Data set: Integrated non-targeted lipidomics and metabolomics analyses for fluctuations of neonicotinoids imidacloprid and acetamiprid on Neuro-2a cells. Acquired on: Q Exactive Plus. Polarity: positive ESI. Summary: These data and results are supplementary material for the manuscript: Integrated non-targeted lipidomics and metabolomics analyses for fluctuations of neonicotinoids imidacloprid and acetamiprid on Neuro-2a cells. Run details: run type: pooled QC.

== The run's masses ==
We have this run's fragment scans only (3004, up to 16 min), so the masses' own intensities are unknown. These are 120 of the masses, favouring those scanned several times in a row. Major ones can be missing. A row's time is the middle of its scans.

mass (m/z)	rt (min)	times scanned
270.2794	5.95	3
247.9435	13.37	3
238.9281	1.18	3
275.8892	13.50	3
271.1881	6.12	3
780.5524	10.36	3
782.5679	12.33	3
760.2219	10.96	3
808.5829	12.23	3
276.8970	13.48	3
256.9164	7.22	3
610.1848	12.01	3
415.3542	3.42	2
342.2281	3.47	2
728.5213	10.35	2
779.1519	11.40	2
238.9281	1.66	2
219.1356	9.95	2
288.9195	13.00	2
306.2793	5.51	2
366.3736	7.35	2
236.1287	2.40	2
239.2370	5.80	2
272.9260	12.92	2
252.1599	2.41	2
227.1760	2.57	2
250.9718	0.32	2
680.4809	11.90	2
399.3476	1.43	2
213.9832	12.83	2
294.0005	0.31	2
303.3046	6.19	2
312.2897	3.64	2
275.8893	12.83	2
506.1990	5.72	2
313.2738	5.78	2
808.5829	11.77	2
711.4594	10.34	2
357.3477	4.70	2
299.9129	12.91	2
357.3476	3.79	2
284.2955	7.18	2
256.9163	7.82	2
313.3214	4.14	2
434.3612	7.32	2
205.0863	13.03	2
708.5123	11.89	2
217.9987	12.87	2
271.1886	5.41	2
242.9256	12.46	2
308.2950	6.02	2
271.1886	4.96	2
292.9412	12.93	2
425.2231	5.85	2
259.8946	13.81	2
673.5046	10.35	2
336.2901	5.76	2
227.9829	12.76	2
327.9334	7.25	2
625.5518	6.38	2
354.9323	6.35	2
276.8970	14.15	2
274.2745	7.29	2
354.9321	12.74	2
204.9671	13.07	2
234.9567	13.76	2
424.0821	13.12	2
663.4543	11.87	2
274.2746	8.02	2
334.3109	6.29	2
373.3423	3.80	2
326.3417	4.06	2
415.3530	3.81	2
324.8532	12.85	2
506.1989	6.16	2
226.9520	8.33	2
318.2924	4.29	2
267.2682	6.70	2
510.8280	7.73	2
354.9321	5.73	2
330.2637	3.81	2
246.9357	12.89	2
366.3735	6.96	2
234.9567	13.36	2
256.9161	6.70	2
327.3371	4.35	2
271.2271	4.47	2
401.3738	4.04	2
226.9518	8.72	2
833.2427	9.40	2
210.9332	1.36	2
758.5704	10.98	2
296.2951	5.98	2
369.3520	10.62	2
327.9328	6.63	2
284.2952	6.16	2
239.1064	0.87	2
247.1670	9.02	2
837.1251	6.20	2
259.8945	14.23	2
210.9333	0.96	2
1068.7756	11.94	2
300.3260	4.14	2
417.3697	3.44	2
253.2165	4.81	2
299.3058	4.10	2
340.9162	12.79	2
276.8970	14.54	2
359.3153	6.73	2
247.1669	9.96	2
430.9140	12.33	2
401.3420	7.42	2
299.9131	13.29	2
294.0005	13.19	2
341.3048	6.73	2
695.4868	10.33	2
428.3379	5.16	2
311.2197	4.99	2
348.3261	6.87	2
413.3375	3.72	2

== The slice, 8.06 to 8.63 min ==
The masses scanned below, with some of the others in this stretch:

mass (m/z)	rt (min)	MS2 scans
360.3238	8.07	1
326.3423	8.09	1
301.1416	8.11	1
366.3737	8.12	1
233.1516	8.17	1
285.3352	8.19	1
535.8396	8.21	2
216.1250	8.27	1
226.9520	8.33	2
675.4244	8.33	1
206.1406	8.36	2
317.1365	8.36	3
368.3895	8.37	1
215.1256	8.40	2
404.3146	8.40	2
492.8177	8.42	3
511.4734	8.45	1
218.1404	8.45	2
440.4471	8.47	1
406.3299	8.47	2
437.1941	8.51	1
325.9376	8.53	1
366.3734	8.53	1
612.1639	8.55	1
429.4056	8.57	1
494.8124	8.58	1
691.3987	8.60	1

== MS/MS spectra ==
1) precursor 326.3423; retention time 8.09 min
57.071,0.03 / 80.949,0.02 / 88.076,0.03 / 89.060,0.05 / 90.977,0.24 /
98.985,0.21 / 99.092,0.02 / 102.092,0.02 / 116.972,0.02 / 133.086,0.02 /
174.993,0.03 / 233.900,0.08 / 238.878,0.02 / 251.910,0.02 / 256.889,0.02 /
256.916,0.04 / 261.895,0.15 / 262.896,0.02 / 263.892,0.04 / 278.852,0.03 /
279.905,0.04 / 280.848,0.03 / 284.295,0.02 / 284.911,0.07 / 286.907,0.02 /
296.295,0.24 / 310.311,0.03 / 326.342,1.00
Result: Low-mass fragments fit 102.092 C5H12NO+, 99.092 C5H11N2+, 89.060 C4H9O2+, 88.076 C4H10NO+, 57.071 C4H9+. Commonly read as 89.060 (polyethylene glycol unit), though other structures fit.

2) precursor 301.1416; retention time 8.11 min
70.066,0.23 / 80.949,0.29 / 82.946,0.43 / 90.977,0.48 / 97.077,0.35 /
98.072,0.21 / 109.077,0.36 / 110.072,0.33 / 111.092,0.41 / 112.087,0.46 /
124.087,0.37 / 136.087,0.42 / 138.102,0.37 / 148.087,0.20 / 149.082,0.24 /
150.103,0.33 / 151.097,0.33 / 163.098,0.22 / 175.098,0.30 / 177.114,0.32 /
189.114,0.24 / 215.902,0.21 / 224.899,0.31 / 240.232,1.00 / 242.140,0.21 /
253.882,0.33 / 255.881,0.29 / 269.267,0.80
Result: Low-mass fragments fit 150.103 C8H12N3+, 148.087 C8H10N3+, 138.102 C7H12N3+, 136.087 C7H10N3+, 124.087 C6H10N3+, 112.087 C5H10N3+, 111.092 C6H11N2+, 110.072 C5H8N3+, 109.077 C6H9N2+, 97.077 C5H9N2+, 70.066 C4H8N+. Commonly read as 110.072 (histidine immonium), 70.066 (proline immonium), though other structures fit.

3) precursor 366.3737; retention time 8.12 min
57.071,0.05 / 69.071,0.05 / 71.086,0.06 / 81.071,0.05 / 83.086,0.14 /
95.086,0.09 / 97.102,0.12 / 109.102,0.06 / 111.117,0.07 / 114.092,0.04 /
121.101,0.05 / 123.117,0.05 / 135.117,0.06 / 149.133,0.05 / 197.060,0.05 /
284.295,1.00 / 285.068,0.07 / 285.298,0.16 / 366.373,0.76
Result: Probably FA 24:1 amide, C24H47NO, as [M+H]+.
Fragment ions: 366.373: precursor | 284.295: C18H38NO+ (loss of C6H10) | 149.133: C11H17+ | 135.117: C10H15+ | 123.117: C9H15+ | 121.101: C9H13+ | 114.092: C6H12NO+ | 111.117: C8H15+ | 109.102: C8H13+ | 97.102: C7H13+ | 95.086: C7H11+ | 83.086: C6H11+ | 81.071: C6H9+ | 71.086: C5H11+ | 69.071: C5H9+ | 57.071: C4H9+

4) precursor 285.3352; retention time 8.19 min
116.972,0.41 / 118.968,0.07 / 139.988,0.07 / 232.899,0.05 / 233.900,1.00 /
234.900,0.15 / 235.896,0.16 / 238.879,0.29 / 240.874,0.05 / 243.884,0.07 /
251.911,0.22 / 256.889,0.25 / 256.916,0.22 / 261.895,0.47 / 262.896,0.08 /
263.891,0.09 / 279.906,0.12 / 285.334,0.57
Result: Reads as inorganic or metal-containing ion.

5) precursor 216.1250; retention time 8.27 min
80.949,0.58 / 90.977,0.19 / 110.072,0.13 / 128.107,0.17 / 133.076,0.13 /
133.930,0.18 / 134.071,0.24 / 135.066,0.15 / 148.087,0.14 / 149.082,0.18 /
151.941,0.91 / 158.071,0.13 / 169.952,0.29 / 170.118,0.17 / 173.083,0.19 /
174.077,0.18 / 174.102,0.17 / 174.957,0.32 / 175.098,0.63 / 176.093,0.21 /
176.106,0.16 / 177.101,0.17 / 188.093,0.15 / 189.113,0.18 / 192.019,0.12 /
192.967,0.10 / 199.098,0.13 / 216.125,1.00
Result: Tentative composition C11H14N5+. This scan alone may not settle the call.

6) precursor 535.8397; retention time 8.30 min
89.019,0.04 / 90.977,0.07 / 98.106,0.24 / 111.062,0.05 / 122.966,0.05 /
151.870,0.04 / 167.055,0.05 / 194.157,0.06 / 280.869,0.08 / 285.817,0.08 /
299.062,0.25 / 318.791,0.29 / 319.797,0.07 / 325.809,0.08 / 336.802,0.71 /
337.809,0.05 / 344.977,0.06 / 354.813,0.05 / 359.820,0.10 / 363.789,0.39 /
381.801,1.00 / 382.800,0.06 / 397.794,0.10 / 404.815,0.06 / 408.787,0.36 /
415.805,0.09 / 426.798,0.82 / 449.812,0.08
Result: Reads as inorganic or metal-containing ion.

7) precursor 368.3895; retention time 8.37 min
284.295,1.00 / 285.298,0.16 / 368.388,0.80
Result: Ion C24H50NO+, likely [M+H]+ of C24H49NO; structure open.
Fragment ions: 368.388: precursor | 284.295: C18H38NO+ (loss of C6H12)
Structure candidates for C24H49NO [M+H]+, most likely first: N-hexyloctadecanamide, CCCCCCCCCCCCCCCCCC(=O)NCCCCCC 0.10 | other 0.90

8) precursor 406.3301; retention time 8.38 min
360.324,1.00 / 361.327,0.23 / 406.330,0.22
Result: Tentative composition C23H45NNaO3+. This scan alone may not settle the call.
Fragment ions: 406.330: precursor | 360.324: C22H43NNaO+ (loss of CH2O2)
Structure candidates for C23H45NO3 [M+Na]+, most likely first: Serinolamide A, CCCCCCCCCCCCCC=CCCC(=O)N(C)C(CO)COC 0.21 | 11-(dodecanoylamino)undecanoic acid, CCCCCCCCCCCC(=O)NCCCCCCCCCCC(=O)O 0.03 | other 0.76

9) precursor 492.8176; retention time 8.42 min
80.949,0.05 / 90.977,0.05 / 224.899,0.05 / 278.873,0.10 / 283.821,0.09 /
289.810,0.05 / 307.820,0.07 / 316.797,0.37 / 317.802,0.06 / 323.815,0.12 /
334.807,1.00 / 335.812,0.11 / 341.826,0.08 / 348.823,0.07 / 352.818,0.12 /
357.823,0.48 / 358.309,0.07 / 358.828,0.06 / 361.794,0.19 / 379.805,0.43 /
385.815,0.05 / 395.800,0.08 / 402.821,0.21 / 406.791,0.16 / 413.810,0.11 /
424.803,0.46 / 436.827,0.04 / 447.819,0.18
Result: Reads as inorganic or metal-containing ion.

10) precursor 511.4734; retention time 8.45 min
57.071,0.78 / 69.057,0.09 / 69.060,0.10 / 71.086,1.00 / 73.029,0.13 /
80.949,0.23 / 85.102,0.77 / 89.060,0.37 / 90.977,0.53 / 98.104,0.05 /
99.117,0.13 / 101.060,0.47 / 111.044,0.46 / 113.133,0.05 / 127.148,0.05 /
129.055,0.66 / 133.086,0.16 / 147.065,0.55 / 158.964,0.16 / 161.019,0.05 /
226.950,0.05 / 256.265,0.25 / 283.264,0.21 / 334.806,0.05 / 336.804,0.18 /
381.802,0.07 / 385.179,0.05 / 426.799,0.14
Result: Ion formula C32H63O4+; adduct and structure open. Likely class: Fatty Acyls. This scan alone may not settle the call.
Fragment ions: 283.264: C18H35O2+ | 147.065: C6H11O4+ | 129.055: C6H9O3+ | 127.148: C9H19+ | 113.133: C8H17+ | 111.044: C6H7O2+ | 101.060: C5H9O2+ | 99.117: C7H15+ | 85.102: C6H13+ | 73.029: C3H5O2+ | 71.086: C5H11+ | 57.071: C4H9+

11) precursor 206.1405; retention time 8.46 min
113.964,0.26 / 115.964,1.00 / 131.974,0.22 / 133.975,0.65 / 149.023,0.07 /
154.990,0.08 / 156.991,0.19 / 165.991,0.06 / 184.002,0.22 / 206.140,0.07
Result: Tentative composition C10H16N5+. The call may need more than this one scan. Much of the strong signal is not assigned to this ion.

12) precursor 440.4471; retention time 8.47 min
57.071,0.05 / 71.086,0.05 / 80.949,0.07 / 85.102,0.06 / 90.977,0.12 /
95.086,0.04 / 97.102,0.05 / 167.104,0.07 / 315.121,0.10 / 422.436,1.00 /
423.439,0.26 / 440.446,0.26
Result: Candidate ion formulas, none certain: C28H58NO2+, score 0.91. If right, neutral C28H57NO2, [M+H]+. Assuming C28H58NO2+: assigned product ions: 422.436 C28H56NO+, 97.102 C7H13+, 95.086 C7H11+, 85.102 C6H13+, 71.086 C5H11+, 57.071 C4H9+.

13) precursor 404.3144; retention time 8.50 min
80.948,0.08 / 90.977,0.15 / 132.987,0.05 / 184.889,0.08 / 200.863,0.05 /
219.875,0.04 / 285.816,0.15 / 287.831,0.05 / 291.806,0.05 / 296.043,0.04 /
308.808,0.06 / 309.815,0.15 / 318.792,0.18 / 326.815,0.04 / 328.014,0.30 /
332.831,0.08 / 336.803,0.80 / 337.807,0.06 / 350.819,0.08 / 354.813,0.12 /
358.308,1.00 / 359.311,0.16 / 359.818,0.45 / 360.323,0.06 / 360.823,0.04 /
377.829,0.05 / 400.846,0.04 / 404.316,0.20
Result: Tentative composition C23H43NNaO3+. Another ion of the same compound would help confirm this. Much of the strong signal is not assigned to this ion.

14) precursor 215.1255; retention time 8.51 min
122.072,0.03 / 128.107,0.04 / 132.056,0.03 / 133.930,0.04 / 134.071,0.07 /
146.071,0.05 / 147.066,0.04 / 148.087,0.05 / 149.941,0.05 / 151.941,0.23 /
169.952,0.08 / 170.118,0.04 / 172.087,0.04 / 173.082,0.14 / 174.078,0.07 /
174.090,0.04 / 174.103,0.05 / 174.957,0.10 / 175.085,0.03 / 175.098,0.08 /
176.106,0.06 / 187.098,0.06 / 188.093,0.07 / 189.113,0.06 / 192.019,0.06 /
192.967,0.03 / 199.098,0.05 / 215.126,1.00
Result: Low-mass fragments fit 148.087 C8H10N3+, 134.071 C7H8N3+, 122.072 C6H8N3+.

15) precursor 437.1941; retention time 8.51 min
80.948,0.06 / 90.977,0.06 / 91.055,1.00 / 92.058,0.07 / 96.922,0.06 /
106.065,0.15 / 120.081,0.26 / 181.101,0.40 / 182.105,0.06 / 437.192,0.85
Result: Low-mass fragments fit 120.081 C8H10N+, 106.065 C7H8N+, 91.055 C7H7+. Commonly read as 120.081 (phenylalanine immonium), 91.055 (benzyl or tropylium), though other structures fit.

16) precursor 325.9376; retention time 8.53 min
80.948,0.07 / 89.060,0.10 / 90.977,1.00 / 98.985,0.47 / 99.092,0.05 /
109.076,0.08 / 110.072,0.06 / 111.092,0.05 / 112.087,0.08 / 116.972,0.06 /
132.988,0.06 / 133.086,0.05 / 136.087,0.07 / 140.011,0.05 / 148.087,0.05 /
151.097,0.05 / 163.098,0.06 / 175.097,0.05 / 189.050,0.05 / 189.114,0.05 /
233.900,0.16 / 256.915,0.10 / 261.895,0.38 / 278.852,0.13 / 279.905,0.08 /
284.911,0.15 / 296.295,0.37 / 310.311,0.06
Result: Low-mass fragments fit 112.087 C5H10N3+, 110.072 C5H8N3+, 109.076 C6H9N2+, 89.060 C4H9O2+.

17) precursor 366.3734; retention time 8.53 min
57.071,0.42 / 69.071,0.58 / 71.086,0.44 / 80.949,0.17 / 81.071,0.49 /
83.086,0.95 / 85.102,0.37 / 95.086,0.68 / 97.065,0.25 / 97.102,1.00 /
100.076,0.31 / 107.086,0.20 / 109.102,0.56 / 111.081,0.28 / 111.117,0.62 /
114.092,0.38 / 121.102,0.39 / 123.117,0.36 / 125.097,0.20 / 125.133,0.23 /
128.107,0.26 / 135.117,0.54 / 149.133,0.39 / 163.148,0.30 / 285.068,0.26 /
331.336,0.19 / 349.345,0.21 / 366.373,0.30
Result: Ion C24H48NO+, likely [M+H]+ of C24H47NO; structure open. Likely class: Fatty Acyls.
Fragment ions: 366.373: precursor | 331.336: C24H43+ (loss of H2O + NH3) | 163.148: C12H19+ | 149.133: C11H17+ | 135.117: C10H15+ | 128.107: C7H14NO+ | 125.133: C9H17+ | 125.097: C8H13O+ | 123.117: C9H15+ | 121.102: C9H13+ | 114.092: C6H12NO+ | 111.117: C8H15+ | 111.081: C7H11O+ | 109.102: C8H13+ | 107.086: C8H11+ | 100.076: C5H10NO+ | 97.102: C7H13+ | 97.065: C6H9O+ | 95.086: C7H11+ | 85.102: C6H13+ | 83.086: C6H11+ | 81.071: C6H9+ | 71.086: C5H11+ | 69.071: C5H9+ | 57.071: C4H9+

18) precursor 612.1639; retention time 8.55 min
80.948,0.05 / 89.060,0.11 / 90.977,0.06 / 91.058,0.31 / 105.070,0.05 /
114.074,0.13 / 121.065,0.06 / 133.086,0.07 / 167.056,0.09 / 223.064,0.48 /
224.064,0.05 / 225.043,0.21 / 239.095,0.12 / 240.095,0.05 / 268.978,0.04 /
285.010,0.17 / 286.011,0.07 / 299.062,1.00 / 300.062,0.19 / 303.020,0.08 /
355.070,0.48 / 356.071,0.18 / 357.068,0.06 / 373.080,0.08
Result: Reads as siloxane background ion.

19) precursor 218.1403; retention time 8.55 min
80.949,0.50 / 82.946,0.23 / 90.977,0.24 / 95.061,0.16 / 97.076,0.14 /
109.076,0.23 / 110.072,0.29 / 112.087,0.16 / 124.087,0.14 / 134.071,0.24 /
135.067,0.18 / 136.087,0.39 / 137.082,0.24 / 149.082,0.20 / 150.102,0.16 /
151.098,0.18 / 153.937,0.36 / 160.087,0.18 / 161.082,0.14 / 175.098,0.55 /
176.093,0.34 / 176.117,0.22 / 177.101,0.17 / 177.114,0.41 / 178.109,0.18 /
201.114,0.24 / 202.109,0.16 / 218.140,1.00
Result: Tentative composition C11H16N5+.
Fragment ions: 218.140: precursor | 202.109: C10H12N5+ (loss of CH4) | 201.114: C11H13N4+ (loss of NH3) | 178.109: C8H12N5+ (loss of C3H4) | 176.093: C8H10N5+ (loss of C3H6) | 175.098: C9H11N4+ (loss of C2H5N) | 161.082: C8H9N4+ (loss of C3H7N) | 160.087: C9H10N3+ (loss of C2H6N2) | 151.098: C7H11N4+ (loss of C4H5N) | 150.102: C8H12N3+ (loss of C3H4N2) | 149.082: C7H9N4+ (loss of C4H7N) | 137.082: C6H9N4+ (loss of C5H7N) | 136.087: C7H10N3+ (loss of C4H6N2) | 135.067: C6H7N4+ (loss of C5H9N) | 134.071: C7H8N3+ (loss of C4H8N2) | 124.087: C6H10N3+ (loss of C5H6N2) | 112.087: C5H10N3+ (loss of C6H6N2) | 110.072: C5H8N3+ (loss of C6H8N2) | 109.076: C6H9N2+ (loss of C5H7N3) | 97.076: C5H9N2+ (loss of C6H7N3) | 95.061: C5H7N2+ (loss of C6H9N3)

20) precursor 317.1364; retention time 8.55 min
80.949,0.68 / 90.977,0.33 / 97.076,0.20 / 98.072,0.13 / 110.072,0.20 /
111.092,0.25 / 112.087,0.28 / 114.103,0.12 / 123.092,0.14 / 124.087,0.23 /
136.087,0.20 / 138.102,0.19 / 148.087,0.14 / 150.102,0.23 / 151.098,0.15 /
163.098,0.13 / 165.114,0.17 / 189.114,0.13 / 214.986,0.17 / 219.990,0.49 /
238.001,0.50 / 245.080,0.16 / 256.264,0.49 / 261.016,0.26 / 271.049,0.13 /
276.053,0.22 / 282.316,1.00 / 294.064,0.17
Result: Low-mass fragments fit 150.102 C8H12N3+, 148.087 C8H10N3+, 138.102 C7H12N3+, 136.087 C7H10N3+, 124.087 C6H10N3+, 123.092 C7H11N2+, 114.103 C5H12N3+, 112.087 C5H10N3+, 111.092 C6H11N2+, 110.072 C5H8N3+, 97.076 C5H9N2+. Commonly read as 110.072 (histidine immonium), though other structures fit.

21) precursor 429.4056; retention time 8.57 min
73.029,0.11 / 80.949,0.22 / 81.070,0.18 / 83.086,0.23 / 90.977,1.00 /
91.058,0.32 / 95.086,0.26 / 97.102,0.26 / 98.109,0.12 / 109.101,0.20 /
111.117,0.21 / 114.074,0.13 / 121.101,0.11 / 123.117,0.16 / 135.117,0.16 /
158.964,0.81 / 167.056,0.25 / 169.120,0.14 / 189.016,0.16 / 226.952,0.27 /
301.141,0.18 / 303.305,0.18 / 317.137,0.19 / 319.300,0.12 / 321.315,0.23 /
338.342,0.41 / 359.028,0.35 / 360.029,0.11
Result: Losses from the precursor: C3H9NO2 to 338.342. Low-mass fragments fit 135.117 C10H15+, 123.117 C9H15+, 121.101 C9H13+, 111.117 C8H15+, 109.101 C8H13+, 97.102 C7H13+, 95.086 C7H11+, 83.086 C6H11+, 81.070 C6H9+, 73.029 C3H5O2+.

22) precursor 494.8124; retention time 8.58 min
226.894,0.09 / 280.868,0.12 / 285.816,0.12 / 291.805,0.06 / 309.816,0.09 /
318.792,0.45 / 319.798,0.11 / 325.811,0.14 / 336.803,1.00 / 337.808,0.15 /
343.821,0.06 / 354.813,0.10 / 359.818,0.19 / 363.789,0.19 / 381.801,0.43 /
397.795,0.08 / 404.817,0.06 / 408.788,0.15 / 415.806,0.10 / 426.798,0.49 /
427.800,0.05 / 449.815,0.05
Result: Reads as inorganic or metal-containing ion.

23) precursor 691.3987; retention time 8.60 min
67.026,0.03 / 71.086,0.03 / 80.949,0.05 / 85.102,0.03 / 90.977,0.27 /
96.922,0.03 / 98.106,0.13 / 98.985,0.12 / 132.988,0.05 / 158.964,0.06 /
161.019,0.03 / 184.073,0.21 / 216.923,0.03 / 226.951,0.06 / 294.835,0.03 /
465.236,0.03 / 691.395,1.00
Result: Low-mass fragments fit 85.102 C6H13+, 71.086 C5H11+.

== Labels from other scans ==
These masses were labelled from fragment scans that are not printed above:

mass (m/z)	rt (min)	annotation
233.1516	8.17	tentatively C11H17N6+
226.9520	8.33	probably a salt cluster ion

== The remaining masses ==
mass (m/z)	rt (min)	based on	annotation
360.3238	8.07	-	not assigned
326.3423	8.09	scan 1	not assigned
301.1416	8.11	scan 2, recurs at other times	not assigned (perhaps background, or a peak's tail)
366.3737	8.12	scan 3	likely FA 24:1 amide, C24H47NO [M+H]+, usually a lab contaminant
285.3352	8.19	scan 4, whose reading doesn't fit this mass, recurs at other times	not assigned (perhaps background, or a peak's tail)
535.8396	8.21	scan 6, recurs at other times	probably an inorganic or metal-containing ion (perhaps background, or a peak's tail)
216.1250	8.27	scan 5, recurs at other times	tentatively C11H14N5+ (perhaps background, or a peak's tail)
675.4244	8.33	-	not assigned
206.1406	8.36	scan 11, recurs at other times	tentatively C10H16N5+ (the spectrum may be mixed) (perhaps background, or a peak's tail)
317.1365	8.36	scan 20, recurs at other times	not assigned (perhaps background, or a peak's tail)
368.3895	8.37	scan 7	probably C24H49NO [M+H]+
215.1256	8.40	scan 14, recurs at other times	not assigned (perhaps background, or a peak's tail)
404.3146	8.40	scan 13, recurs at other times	tentatively C23H43NNaO3+ (the spectrum may be mixed) (perhaps background, or a peak's tail)
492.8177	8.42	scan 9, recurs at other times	probably an inorganic or metal-containing ion (perhaps background, or a peak's tail)
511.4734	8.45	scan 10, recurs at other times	probably C32H63O4+ (perhaps background, or a peak's tail)
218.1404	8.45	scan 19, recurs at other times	tentatively C11H16N5+ (perhaps background, or a peak's tail)
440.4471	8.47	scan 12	not assigned
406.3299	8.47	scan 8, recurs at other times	tentatively C23H45NNaO3+ (perhaps background, or a peak's tail)
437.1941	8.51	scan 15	not assigned
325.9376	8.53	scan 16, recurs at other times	not assigned (perhaps background, or a peak's tail)
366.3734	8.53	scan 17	probably C24H47NO [M+H]+
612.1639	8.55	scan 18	probably a siloxane background ion
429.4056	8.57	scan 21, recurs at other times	not assigned (perhaps background, or a peak's tail)
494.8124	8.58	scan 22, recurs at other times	probably an inorganic or metal-containing ion (perhaps background, or a peak's tail)
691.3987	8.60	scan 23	not assigned